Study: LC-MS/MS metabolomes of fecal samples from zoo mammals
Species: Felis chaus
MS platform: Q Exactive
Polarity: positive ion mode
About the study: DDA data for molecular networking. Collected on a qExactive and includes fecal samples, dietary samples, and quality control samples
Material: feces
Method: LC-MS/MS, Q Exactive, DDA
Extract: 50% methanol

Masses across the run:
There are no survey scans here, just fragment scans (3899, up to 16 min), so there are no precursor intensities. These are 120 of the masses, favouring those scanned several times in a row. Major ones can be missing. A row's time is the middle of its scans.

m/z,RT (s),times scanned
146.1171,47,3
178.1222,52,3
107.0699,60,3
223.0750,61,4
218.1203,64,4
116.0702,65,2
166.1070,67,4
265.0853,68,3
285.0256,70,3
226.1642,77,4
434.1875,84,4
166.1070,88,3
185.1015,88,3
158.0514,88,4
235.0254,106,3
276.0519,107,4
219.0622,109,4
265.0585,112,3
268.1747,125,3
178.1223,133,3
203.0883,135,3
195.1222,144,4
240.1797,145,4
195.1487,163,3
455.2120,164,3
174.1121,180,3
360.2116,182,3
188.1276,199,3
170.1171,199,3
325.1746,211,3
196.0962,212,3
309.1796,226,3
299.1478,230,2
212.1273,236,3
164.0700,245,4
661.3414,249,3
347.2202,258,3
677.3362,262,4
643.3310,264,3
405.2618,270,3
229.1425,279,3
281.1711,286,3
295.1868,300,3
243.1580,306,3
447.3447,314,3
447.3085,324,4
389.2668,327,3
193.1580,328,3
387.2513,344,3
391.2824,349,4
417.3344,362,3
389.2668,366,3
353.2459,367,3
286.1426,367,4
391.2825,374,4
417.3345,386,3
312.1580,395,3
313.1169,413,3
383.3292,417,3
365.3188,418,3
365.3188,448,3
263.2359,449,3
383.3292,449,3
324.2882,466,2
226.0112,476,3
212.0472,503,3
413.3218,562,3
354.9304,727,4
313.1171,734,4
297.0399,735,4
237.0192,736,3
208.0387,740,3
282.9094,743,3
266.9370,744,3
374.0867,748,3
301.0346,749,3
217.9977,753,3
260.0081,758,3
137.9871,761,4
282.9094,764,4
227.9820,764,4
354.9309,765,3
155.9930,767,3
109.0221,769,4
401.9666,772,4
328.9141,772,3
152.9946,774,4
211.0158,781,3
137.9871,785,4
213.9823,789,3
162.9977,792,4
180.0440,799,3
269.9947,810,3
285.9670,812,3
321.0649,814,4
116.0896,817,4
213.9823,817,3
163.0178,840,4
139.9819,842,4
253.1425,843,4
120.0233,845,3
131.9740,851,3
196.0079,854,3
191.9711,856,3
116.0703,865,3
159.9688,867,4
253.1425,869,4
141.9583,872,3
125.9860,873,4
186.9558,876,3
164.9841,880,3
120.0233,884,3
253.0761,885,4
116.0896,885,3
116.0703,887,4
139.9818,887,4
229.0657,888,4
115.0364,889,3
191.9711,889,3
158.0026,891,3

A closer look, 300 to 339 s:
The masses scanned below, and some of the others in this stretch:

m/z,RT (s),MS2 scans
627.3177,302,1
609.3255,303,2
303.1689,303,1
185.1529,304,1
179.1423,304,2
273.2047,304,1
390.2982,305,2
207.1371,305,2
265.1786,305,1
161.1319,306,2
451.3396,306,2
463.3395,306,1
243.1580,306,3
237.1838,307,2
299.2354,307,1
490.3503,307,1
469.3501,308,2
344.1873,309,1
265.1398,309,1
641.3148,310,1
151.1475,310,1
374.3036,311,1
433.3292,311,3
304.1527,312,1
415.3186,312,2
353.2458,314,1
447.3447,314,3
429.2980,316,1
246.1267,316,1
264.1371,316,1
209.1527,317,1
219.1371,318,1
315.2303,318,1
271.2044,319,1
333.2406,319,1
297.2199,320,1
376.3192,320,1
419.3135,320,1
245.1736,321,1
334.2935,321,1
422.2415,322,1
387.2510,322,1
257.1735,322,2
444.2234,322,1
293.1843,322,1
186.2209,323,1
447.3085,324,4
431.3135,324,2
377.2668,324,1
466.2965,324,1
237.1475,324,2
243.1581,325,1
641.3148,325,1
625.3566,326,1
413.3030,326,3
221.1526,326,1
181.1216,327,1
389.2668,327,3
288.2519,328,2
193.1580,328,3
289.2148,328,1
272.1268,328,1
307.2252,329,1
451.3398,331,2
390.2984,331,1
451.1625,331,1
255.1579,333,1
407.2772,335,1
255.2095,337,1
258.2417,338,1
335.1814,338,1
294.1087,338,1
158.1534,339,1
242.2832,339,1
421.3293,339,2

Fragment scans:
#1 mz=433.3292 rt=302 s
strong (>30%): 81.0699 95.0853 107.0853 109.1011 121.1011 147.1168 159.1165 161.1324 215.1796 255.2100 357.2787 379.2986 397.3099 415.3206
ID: Ion formula C27H45O4+; adduct and structure open. Class: Steroids and steroid derivatives.
Fragment ions: 81.0699 C6H9+ | 95.0853 C7H11+ | 107.0853 C8H11+ | 109.1011 C8H13+ | 121.1011 C9H13+ | 147.1168 C11H15+ | 159.1165 C12H15+ | 161.1324 C12H17+ | 215.1796 C16H23+ | 255.2100 C19H27+ | 357.2787 C24H37O2+ (loss of C3H8O2) | 379.2986 C27H39O+ (loss of 3 H2O) | 397.3099 C27H41O2+ (loss of 2 H2O) | 415.3206 C27H43O3+ (loss of H2O)

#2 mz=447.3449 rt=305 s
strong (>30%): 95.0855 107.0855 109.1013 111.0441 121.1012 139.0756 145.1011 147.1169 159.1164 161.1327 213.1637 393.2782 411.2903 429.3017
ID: Tentative composition C28H47O4+.
Fragment ions: 95.0855 C7H11+ | 107.0855 C8H11+ | 109.1013 C8H13+ | 111.0441 C6H7O2+ | 121.1012 C9H13+ | 139.0756 C8H11O2+ | 145.1011 C11H13+ | 147.1169 C11H15+ | 159.1164 C12H15+ | 161.1327 C12H17+ | 213.1637 C16H21+

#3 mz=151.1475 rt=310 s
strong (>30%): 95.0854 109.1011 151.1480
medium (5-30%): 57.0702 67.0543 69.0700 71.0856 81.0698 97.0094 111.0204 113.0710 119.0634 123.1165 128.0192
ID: Ion formula C11H19+; adduct and structure open.
Fragment ions: 57.0702 C4H9+ (loss of C7H10) | 67.0543 C5H7+ (loss of C6H12) | 69.0700 C5H9+ (loss of C6H10) | 71.0856 C5H11+ (loss of C6H8) | 81.0698 C6H9+ (loss of C5H10) | 95.0854 C7H11+ (loss of C4H8) | 109.1011 C8H13+ (loss of C3H6) | 123.1165 C9H15+ (loss of C2H4) | 151.1480 C11H19+ precursor

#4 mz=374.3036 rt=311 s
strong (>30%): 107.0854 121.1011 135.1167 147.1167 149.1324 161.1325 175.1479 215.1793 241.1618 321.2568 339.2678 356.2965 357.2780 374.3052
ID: Ion formula C24H40NO2+; adduct and structure open. Class: Steroids and steroid derivatives.
Ranked candidates: CC(CCC(N)=O)C1CCC2C3CC=C4CC(O)CCC4(C)C3CCC12C as [M+H]+ (26%) | CC(CCC(=O)O)C1CCC2C3CCC4CC(N)CCC4(C)C3CC(O)C12C as [M+H-H2O]+ (9%) | CC(CCC(N)=O)C1CCC2C3CC(O)C4CC(O)CCC4(C)C3CCC12C as [M+H-H2O]+ (in silico) (4%) | other (61%)
Fragment ions: 107.0854 C8H11+ | 121.1011 C9H13+ | 135.1167 C10H15+ | 147.1167 C11H15+ | 149.1324 C11H17+ | 161.1325 C12H17+ | 175.1479 C13H19+ | 215.1793 C16H23+ | 321.2568 C24H33+ (loss of 2 H2O + NH3) | 339.2678 C24H35O+ (loss of H2O + NH3) | 357.2780 C24H37O2+ (loss of NH3) | 374.3052 C24H40NO2+ precursor

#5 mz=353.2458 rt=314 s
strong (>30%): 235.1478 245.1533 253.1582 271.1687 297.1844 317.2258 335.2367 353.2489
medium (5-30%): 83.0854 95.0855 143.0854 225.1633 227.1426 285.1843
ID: Ion formula C24H33O2+; adduct and structure open. Class: Steroids and steroid derivatives.
Fragment ions: 83.0854 C6H11+ | 95.0855 C7H11+ | 143.0854 C11H11+ | 225.1633 C17H21+ | 227.1426 C16H19O+ | 235.1478 C18H19+ | 245.1533 C16H21O2+ | 253.1582 C18H21O+ | 271.1687 C18H23O2+ (loss of C6H10) | 285.1843 C19H25O2+ (loss of C5H8) | 297.1844 C20H25O2+ (loss of C4H8) | 317.2258 C24H29+ (loss of 2 H2O) | 335.2367 C24H31O+ (loss of H2O) | 353.2489 C24H33O2+ precursor

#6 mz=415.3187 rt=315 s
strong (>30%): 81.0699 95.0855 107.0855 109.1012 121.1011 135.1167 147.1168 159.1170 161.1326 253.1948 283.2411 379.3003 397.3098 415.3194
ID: Ion formula C27H43O3+; adduct and structure open. Class: Steroids and steroid derivatives.
Fragment ions: 81.0699 C6H9+ | 95.0855 C7H11+ | 107.0855 C8H11+ | 109.1012 C8H13+ | 121.1011 C9H13+ | 135.1167 C10H15+ | 147.1168 C11H15+ | 159.1170 C12H15+ | 161.1326 C12H17+ | 253.1948 C19H25+ | 283.2411 C21H31+ | 379.3003 C27H39O+ (loss of 2 H2O) | 397.3098 C27H41O2+ (loss of H2O) | 415.3194 C27H43O3+ precursor

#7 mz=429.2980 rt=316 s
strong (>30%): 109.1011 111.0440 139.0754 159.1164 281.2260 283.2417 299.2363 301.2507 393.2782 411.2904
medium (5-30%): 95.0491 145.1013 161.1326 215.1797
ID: Ion formula C27H41O4+; adduct and structure open. Class: Steroids and steroid derivatives.
Fragment ions: 95.0491 C6H7O+ | 109.1011 C8H13+ | 111.0440 C6H7O2+ | 139.0754 C8H11O2+ | 145.1013 C11H13+ | 159.1164 C12H15+ | 161.1326 C12H17+ | 215.1797 C16H23+ | 281.2260 C21H29+ | 283.2417 C21H31+ | 299.2363 C21H31O+ | 393.2782 C27H37O2+ (loss of 2 H2O) | 411.2904 C27H39O3+ (loss of H2O)

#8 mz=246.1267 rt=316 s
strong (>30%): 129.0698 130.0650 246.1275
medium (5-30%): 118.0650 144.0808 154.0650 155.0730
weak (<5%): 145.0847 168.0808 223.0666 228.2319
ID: Ion formula C18H16N+; adduct and structure open.
Fragment ions: 118.0650 C8H8N+ | 129.0698 C10H9+ | 130.0650 C9H8N+ | 144.0808 C10H10N+ | 154.0650 C11H8N+ (loss of C7H8) | 168.0808 C12H10N+ (loss of C6H6) | 246.1275 C18H16N+ precursor

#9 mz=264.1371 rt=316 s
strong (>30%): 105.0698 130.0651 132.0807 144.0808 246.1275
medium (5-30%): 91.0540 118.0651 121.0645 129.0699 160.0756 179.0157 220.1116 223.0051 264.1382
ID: Ion formula C18H18NO+; adduct and structure open. Class: Indoles and derivatives.
Fragment ions: 91.0540 C7H7+ | 105.0698 C8H9+ | 118.0651 C8H8N+ | 121.0645 C8H9O+ | 129.0699 C10H9+ | 130.0651 C9H8N+ | 132.0807 C9H10N+ | 144.0808 C10H10N+ | 160.0756 C10H10NO+ | 220.1116 C16H14N+ (loss of C2H4O) | 246.1275 C18H16N+ (loss of H2O) | 264.1382 C18H18NO+ precursor

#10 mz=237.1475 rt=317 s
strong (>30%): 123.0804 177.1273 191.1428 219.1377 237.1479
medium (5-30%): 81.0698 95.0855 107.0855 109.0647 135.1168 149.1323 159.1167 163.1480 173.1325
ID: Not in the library, but it fragments like Terrecyclic Acid (C=C1C(=O)CC2C3CCC(C(=O)O)C12CC3(C)C) offset by -12.0000 = -C. Likely C14H20O3, observed as [M+H]+. The scaffold is a hypothesis.
Fragment ions: 81.0698 C6H9+ | 95.0855 C7H11+ | 107.0855 C8H11+ | 109.0647 C7H9O+ | 123.0804 C8H11O+ | 135.1168 C10H15+ | 149.1323 C11H17+ (loss of C3H4O3) | 159.1167 C12H15+ (loss of C2H6O3) | 163.1480 C12H19+ (loss of C2H2O3) | 173.1325 C13H17+ (loss of CH2O2 + H2O) | 177.1273 C12H17O+ (loss of C2H4O2) | 191.1428 C13H19O+ (loss of CH2O2) | 219.1377 C14H19O2+ (loss of H2O) | 237.1479 C14H21O3+ precursor

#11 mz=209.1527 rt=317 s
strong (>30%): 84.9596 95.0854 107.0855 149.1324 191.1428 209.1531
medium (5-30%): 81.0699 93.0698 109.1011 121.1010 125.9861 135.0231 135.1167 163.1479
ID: Ion formula C13H21O2+; adduct and structure open.
Fragment ions: 81.0699 C6H9+ | 93.0698 C7H9+ | 95.0854 C7H11+ | 107.0855 C8H11+ | 109.1011 C8H13+ | 121.1010 C9H13+ (loss of C4H8O2) | 135.1167 C10H15+ (loss of C3H6O2) | 149.1324 C11H17+ (loss of C2H4O2) | 163.1479 C12H19+ (loss of CH2O2) | 191.1428 C13H19O+ (loss of H2O) | 209.1531 C13H21O2+ precursor

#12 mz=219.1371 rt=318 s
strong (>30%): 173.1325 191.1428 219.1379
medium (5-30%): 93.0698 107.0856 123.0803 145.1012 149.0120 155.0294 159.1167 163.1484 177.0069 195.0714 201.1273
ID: Ion formula C14H19O2+; adduct and structure open.
Fragment ions: 93.0698 C7H9+ | 107.0856 C8H11+ | 123.0803 C8H11O+ (loss of C6H8O) | 145.1012 C11H13+ (loss of C3H6O2) | 159.1167 C12H15+ (loss of C2H4O2) | 163.1484 C12H19+ (loss of C2O2) | 173.1325 C13H17+ (loss of CH2O2) | 191.1428 C13H19O+ (loss of CO) | 201.1273 C14H17O+ (loss of H2O) | 219.1379 C14H19O2+ precursor

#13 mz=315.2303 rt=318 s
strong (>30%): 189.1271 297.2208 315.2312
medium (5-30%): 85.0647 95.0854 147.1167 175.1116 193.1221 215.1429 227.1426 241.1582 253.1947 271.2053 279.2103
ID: Ion formula C21H31O2+; adduct and structure open. Class: Steroids and steroid derivatives.
Fragment ions: 85.0647 C5H9O+ | 95.0854 C7H11+ | 147.1167 C11H15+ | 175.1116 C12H15O+ | 189.1271 C13H17O+ | 193.1221 C12H17O2+ | 215.1429 C15H19O+ | 227.1426 C16H19O+ (loss of C5H12O) | 241.1582 C17H21O+ (loss of C4H10O) | 253.1947 C19H25+ (loss of C2H6O2) | 271.2053 C19H27O+ (loss of C2H4O) | 279.2103 C21H27+ (loss of 2 H2O) | 297.2208 C21H29O+ (loss of H2O) | 315.2312 C21H31O2+ precursor

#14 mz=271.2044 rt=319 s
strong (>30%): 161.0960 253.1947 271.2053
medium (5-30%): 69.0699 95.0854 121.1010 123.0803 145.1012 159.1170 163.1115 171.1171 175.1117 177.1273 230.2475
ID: Ion formula C19H27O+; adduct and structure open. Class: Steroids and steroid derivatives. Possibly formed in the source.
Fragment ions: 69.0699 C5H9+ | 95.0854 C7H11+ | 121.1010 C9H13+ | 123.0803 C8H11O+ | 145.1012 C11H13+ | 159.1170 C12H15+ | 161.0960 C11H13O+ | 163.1115 C11H15O+ | 171.1171 C13H15+ | 175.1117 C12H15O+ (loss of C7H12) | 177.1273 C12H17O+ (loss of C7H10) | 253.1947 C19H25+ (loss of H2O) | 271.2053 C19H27O+ precursor

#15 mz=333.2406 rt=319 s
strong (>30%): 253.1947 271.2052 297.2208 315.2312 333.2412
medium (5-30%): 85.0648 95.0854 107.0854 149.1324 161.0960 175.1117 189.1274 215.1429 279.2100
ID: Likely formula C21H32O3 ([M+H]+, ion C21H33O3+).
Ranked candidates: Alfaxalone, CC(=O)C1CCC2C3CCC4CC(O)CCC4(C)C3C(=O)CC12C as [M+H]+ (13%) | Pregnanetriolone, CC(O)C1(O)CCC2C3CCC4CC(O)CCC4(C)C3C(=O)CC21C as [M+H-H2O]+ (13%) | CC1OC2C(=O)C3C(CCC4CC(O)CCC43C)C3CCC1C23C as [M+H]+ (9%) | CC(=O)C1CCC2C3CCC4CCC(O)CC4(C)C3C(=O)CC12C as [M+H]+ (4%) | other (61%)
Fragment ions: 85.0648 C5H9O+ | 95.0854 C7H11+ | 107.0854 C8H11+ | 149.1324 C11H17+ | 161.0960 C11H13O+ | 175.1117 C12H15O+ | 189.1274 C13H17O+ | 215.1429 C15H19O+ | 253.1947 C19H25+ | 271.2052 C19H27O+ (loss of C2H6O2) | 279.2100 C21H27+ (loss of 3 H2O) | 297.2208 C21H29O+ (loss of 2 H2O) | 315.2312 C21H31O2+ (loss of H2O) | 333.2412 C21H33O3+ precursor

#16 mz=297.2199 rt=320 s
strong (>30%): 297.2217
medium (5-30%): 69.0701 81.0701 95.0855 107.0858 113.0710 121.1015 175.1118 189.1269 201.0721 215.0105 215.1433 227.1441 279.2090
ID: Comes out with scan 15, and the two masses fit one molecule, C21H32O3, as [M+H]+ there and [M+H-2H2O]+ here. So this ion is probably C21H29O+.
Fragment ions: 69.0701 C5H9+ | 81.0701 C6H9+ | 95.0855 C7H11+ | 107.0858 C8H11+ | 121.1015 C9H13+ | 175.1118 C12H15O+ | 189.1269 C13H17O+ | 215.1433 C15H19O+ (loss of C6H10) | 297.2217 C21H29O+ precursor

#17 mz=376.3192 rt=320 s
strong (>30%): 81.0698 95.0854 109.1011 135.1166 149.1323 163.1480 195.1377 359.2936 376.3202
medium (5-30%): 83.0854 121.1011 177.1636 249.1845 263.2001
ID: Ion formula C24H42NO2+; adduct and structure open. Class: Steroids and steroid derivatives.
Fragment ions: 81.0698 C6H9+ | 83.0854 C6H11+ | 95.0854 C7H11+ | 109.1011 C8H13+ | 121.1011 C9H13+ | 135.1166 C10H15+ | 149.1323 C11H17+ | 163.1480 C12H19+ | 177.1636 C13H21+ | 195.1377 C12H19O2+ | 249.1845 C16H25O2+ | 263.2001 C17H27O2+ | 359.2936 C24H39O2+ (loss of NH3) | 376.3202 C24H42NO2+ precursor

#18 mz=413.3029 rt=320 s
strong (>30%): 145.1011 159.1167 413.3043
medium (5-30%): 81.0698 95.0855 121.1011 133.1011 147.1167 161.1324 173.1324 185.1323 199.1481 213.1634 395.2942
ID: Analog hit: Latimerol | CC(CCCC(CO)CO)C1CCC2C3C(O)CC4CC(O)CCC4(C)C3CC(O)C12C | [M+H-2H2O]+ | delta -4.0313 | -H4. Ion formula C27H41O3+. Treat the relationship as a lead only.
Fragment ions: 95.0855 C7H11+ | 121.1011 C9H13+ | 133.1011 C10H13+ | 145.1011 C11H13+ | 147.1167 C11H15+ | 159.1167 C12H15+ | 161.1324 C12H17+ | 173.1324 C13H17+ | 185.1323 C14H17+ | 199.1481 C15H19+ | 213.1634 C16H21+ | 395.2942 C27H39O2+ (loss of H2O) | 413.3043 C27H41O3+ precursor

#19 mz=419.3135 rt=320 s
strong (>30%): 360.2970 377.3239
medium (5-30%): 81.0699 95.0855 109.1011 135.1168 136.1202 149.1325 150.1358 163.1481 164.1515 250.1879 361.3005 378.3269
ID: Tentative composition C26H43O4+. Some main peaks are unassigned, so the spectrum may be mixed.

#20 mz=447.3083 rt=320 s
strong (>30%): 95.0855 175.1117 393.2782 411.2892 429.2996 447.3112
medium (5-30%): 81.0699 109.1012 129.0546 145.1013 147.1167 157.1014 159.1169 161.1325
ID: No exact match. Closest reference: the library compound, CC(CCC(=O)O)C1CCC2C3CC(=O)C4CC(=O)CCC4(C)C3CCC12C ([M+H]+ 389.2686), shifted by +58.0419 (+C3H6O). Likely C27H42O5, observed as [M+H]+. The link is tentative.
Fragment ions: 95.0855 C7H11+ | 145.1013 C11H13+ | 147.1167 C11H15+ | 157.1014 C12H13+ | 159.1169 C12H15+ | 161.1325 C12H17+ | 175.1117 C12H15O+ | 393.2782 C27H37O2+ (loss of 3 H2O) | 411.2892 C27H39O3+ (loss of 2 H2O) | 429.2996 C27H41O4+ (loss of H2O) | 447.3112 C27H43O5+ precursor

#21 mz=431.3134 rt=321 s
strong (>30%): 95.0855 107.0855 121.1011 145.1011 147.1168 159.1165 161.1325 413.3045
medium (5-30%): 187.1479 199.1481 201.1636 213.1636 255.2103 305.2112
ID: Ion formula C27H43O4+; adduct and structure open. Class: Steroids and steroid derivatives.
Fragment ions: 95.0855 C7H11+ | 107.0855 C8H11+ | 121.1011 C9H13+ | 145.1011 C11H13+ | 147.1168 C11H15+ | 159.1165 C12H15+ | 161.1325 C12H17+ | 187.1479 C14H19+ | 199.1481 C15H19+ | 201.1636 C15H21+ | 213.1636 C16H21+ | 255.2103 C19H27+ | 305.2112 C19H29O3+ | 413.3045 C27H41O3+ (loss of H2O)

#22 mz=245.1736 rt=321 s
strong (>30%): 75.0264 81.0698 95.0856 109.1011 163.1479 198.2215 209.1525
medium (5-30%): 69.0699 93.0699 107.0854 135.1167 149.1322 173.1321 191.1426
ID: Likely formula C13H24O4 ([M+H]+, ion C13H25O4+).
Fragment ions: 69.0699 C5H9+ | 81.0698 C6H9+ | 93.0699 C7H9+ | 95.0856 C7H11+ | 107.0854 C8H11+ | 109.1011 C8H13+ | 135.1167 C10H15+ | 149.1322 C11H17+ | 163.1479 C12H19+ | 173.1321 C13H17+ | 191.1426 C13H19O+ (loss of 3 H2O) | 209.1525 C13H21O2+ (loss of 2 H2O)

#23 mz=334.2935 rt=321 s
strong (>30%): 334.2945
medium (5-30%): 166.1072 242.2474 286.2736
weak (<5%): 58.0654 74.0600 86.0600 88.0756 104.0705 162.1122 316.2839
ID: Ion formula C18H40NO4+; adduct and structure open. Class: Organonitrogen compounds.
Fragment ions: 58.0654 C3H8N+ | 74.0600 C3H8NO+ | 86.0600 C4H8NO+ | 88.0756 C4H10NO+ | 104.0705 C4H10NO2+ | 162.1122 C7H16NO3+ | 166.1072 C6H16NO4+ | 242.2474 C15H32NO+ (loss of C3H8O3) | 286.2736 C17H36NO2+ (loss of CH4O2) | 316.2839 C18H38NO3+ (loss of H2O) | 334.2945 C18H40NO4+ precursor

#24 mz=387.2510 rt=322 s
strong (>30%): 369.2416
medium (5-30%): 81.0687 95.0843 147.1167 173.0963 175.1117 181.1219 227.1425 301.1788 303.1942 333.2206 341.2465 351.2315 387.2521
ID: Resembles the [M+H-H2O]+ spectrum of 12-Ketolithocholic acid (CC(CCC(=O)O)C1CCC2C3CCC4CC(O)CCC4(C)C3CC(=O)C12C, m/z 373.2737); the precursor differs by +O -H2. That gives C24H35O4+. The formula is firmer than the structure.
Fragment ions: 147.1167 C11H15+ | 173.0963 C12H13O+ | 175.1117 C12H15O+ | 227.1425 C16H19O+ | 333.2206 C24H29O+ (loss of 3 H2O) | 341.2465 C23H33O2+ (loss of CH2O2) | 351.2315 C24H31O2+ (loss of 2 H2O) | 369.2416 C24H33O3+ (loss of H2O) | 387.2521 C24H35O4+ precursor

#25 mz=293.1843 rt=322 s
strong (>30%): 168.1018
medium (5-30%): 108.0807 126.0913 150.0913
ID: Ion formula C16H25N2O3+; adduct and structure open.
Fragment ions: 108.0807 C7H10N+ | 126.0913 C7H12NO+ | 150.0913 C9H12NO+ | 168.1018 C9H14NO2+

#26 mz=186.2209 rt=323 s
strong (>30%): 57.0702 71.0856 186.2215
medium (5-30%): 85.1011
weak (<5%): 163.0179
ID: Ion formula C12H28N+; adduct and structure open. Class: Organonitrogen compounds.
Fragment ions: 57.0702 C4H9+ | 71.0856 C5H11+ | 85.1011 C6H13+ | 186.2215 C12H28N+ precursor

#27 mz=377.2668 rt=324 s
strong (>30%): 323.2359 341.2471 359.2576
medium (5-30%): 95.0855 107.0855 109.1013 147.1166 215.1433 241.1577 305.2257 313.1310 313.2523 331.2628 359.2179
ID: Ion formula C23H37O4+; adduct and structure open.
Fragment ions: 95.0855 C7H11+ | 107.0855 C8H11+ | 109.1013 C8H13+ | 147.1166 C11H15+ | 215.1433 C15H19O+ | 305.2257 C23H29+ | 313.2523 C22H33O+ (loss of CH2O2 + H2O) | 323.2359 C23H31O+ (loss of 3 H2O) | 331.2628 C22H35O2+ (loss of CH2O2) | 341.2471 C23H33O2+ (loss of 2 H2O) | 359.2576 C23H35O3+ (loss of H2O)

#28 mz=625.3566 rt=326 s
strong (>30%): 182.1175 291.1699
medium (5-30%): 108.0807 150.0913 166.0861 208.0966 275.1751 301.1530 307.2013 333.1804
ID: Tentative composition C34H49N4O7+.
Fragment ions: 108.0807 C7H10N+ | 150.0913 C9H12NO+ | 166.0861 C9H12NO2+ | 182.1175 C10H16NO2+ | 208.0966 C11H14NO3+ | 275.1751 C16H23N2O2+ | 291.1699 C16H23N2O3+ | 307.2013 C17H27N2O3+ | 333.1804 C18H25N2O4+

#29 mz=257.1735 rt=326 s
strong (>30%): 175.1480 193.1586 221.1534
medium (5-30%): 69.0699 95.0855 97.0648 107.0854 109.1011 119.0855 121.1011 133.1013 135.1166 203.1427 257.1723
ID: Ion formula C14H25O4+; adduct and structure open. Class: Fatty Acyls.
Fragment ions: 69.0699 C5H9+ | 95.0855 C7H11+ | 97.0648 C6H9O+ | 107.0854 C8H11+ | 109.1011 C8H13+ | 119.0855 C9H11+ | 121.1011 C9H13+ | 133.1013 C10H13+ | 135.1166 C10H15+ | 175.1480 C13H19+ | 193.1586 C13H21O+ (loss of CH2O2 + H2O) | 203.1427 C14H19O+ (loss of 3 H2O) | 221.1534 C14H21O2+ (loss of 2 H2O) | 257.1723 C14H25O4+ precursor

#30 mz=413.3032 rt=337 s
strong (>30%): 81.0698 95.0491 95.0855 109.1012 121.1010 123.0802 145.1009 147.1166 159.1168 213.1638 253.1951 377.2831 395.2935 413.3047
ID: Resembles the [M+H-2H2O]+ spectrum of 5beta-Bufol (CC(CCCC(C)(O)CO)C1CCC2C3C(O)CC4CC(O)CCC4(C)C3CC(O)C12C, m/z 417.3363); the precursor differs by -H4. That gives C27H41O3+. The link is tentative.
Fragment ions: 95.0855 C7H11+ | 109.1012 C8H13+ | 121.1010 C9H13+ | 145.1009 C11H13+ | 147.1166 C11H15+ | 159.1168 C12H15+ | 213.1638 C16H21+ | 253.1951 C19H25+ | 377.2831 C27H37O+ (loss of 2 H2O) | 395.2935 C27H39O2+ (loss of H2O) | 413.3047 C27H41O3+ precursor

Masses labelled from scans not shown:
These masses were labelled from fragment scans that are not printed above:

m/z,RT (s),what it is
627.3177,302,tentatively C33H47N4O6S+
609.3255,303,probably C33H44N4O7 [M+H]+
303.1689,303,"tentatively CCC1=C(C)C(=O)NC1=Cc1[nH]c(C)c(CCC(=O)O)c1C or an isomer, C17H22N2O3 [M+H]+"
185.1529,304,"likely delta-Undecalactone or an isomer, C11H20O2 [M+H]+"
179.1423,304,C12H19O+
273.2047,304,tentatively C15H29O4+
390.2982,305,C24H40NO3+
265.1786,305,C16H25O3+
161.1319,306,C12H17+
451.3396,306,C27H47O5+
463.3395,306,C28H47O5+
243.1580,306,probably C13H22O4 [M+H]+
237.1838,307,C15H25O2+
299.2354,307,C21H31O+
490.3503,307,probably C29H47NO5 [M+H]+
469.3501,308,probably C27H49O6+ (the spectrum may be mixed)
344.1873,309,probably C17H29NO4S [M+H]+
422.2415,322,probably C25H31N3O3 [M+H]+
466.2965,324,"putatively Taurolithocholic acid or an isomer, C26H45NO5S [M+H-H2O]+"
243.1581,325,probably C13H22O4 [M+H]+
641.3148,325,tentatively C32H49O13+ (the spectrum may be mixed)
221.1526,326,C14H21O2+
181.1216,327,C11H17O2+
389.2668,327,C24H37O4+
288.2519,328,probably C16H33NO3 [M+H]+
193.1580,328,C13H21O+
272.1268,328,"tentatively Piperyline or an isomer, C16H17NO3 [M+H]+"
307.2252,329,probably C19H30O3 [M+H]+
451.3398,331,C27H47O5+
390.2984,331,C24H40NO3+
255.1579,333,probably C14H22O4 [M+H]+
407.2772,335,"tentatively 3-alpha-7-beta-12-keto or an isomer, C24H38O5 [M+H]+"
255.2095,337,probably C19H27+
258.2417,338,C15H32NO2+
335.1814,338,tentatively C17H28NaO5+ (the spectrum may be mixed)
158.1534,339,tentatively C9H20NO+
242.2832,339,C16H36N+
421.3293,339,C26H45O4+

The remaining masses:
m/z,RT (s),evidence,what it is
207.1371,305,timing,probably [M+H-2H2O]+ of the molecule that gives 243.1580 (C13H22O4)
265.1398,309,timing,probably [M+Na]+ of the molecule that gives 243.1580 (C13H22O4)
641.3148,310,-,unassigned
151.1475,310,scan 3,C11H19+
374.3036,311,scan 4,C24H40NO2+
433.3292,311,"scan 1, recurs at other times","C27H45O4+ (perhaps background, or a peak's tail)"
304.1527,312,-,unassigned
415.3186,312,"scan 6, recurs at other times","C27H43O3+ (perhaps background, or a peak's tail)"
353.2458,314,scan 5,C24H33O2+
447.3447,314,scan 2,tentatively C28H47O4+
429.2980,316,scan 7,C27H41O4+
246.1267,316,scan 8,C18H16N+
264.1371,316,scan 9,C18H18NO+
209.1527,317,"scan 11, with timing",probably [M+H-2H2O]+ of the molecule that gives 245.1736 (C13H24O4)
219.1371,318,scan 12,C14H19O2+
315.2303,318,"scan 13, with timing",probably [M+H-H2O]+ of the molecule that gives 333.2406 (C21H32O3)
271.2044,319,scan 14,C19H27O+
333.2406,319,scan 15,probably C21H32O3 [M+H]+
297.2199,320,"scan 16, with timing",probably [M+H-2H2O]+ of the molecule that gives 333.2406 (C21H32O3)
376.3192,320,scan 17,C24H42NO2+
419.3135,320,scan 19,tentatively C26H43O4+ (the spectrum may be mixed)
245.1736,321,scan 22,probably C13H24O4 [M+H]+
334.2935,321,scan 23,C18H40NO4+
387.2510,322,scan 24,C24H35O4+
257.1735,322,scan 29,C14H25O4+
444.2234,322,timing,probably [M+Na]+ of the molecule that gives 422.2415 (C25H31N3O3)
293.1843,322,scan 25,C16H25N2O3+
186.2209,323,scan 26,C12H28N+
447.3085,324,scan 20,probably C27H42O5 [M+H]+
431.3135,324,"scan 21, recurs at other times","C27H43O4+ (perhaps background, or a peak's tail)"
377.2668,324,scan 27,C23H37O4+
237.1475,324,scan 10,probably C14H20O3 [M+H]+
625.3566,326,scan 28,tentatively C34H49N4O7+
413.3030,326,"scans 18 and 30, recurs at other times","C27H41O3+ (perhaps background, or a peak's tail)"
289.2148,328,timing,probably [M+H-H2O]+ of the molecule that gives 307.2252 (C19H30O3)
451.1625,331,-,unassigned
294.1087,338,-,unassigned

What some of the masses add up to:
- At 306 s, 3 masses probably come from one molecule, C13H22O4: 243.1580 [M+H]+, 265.1398 [M+Na]+ and 207.1371 [M+H-2H2O]+.
- At 319 s, 3 masses probably come from one molecule, C21H32O3: 333.2406 [M+H]+, 315.2303 [M+H-H2O]+ and 297.2199 [M+H-2H2O]+.
- At 321 s, 2 masses probably come from one molecule, C13H24O4: 245.1736 [M+H]+ and 209.1527 [M+H-2H2O]+.
- At 322 s, 2 masses probably come from one molecule, C25H31N3O3: 422.2415 [M+H]+ and 444.2234 [M+Na]+.
- At 329 s, 2 masses probably come from one molecule, C19H30O3: 307.2252 [M+H]+ and 289.2148 [M+H-H2O]+.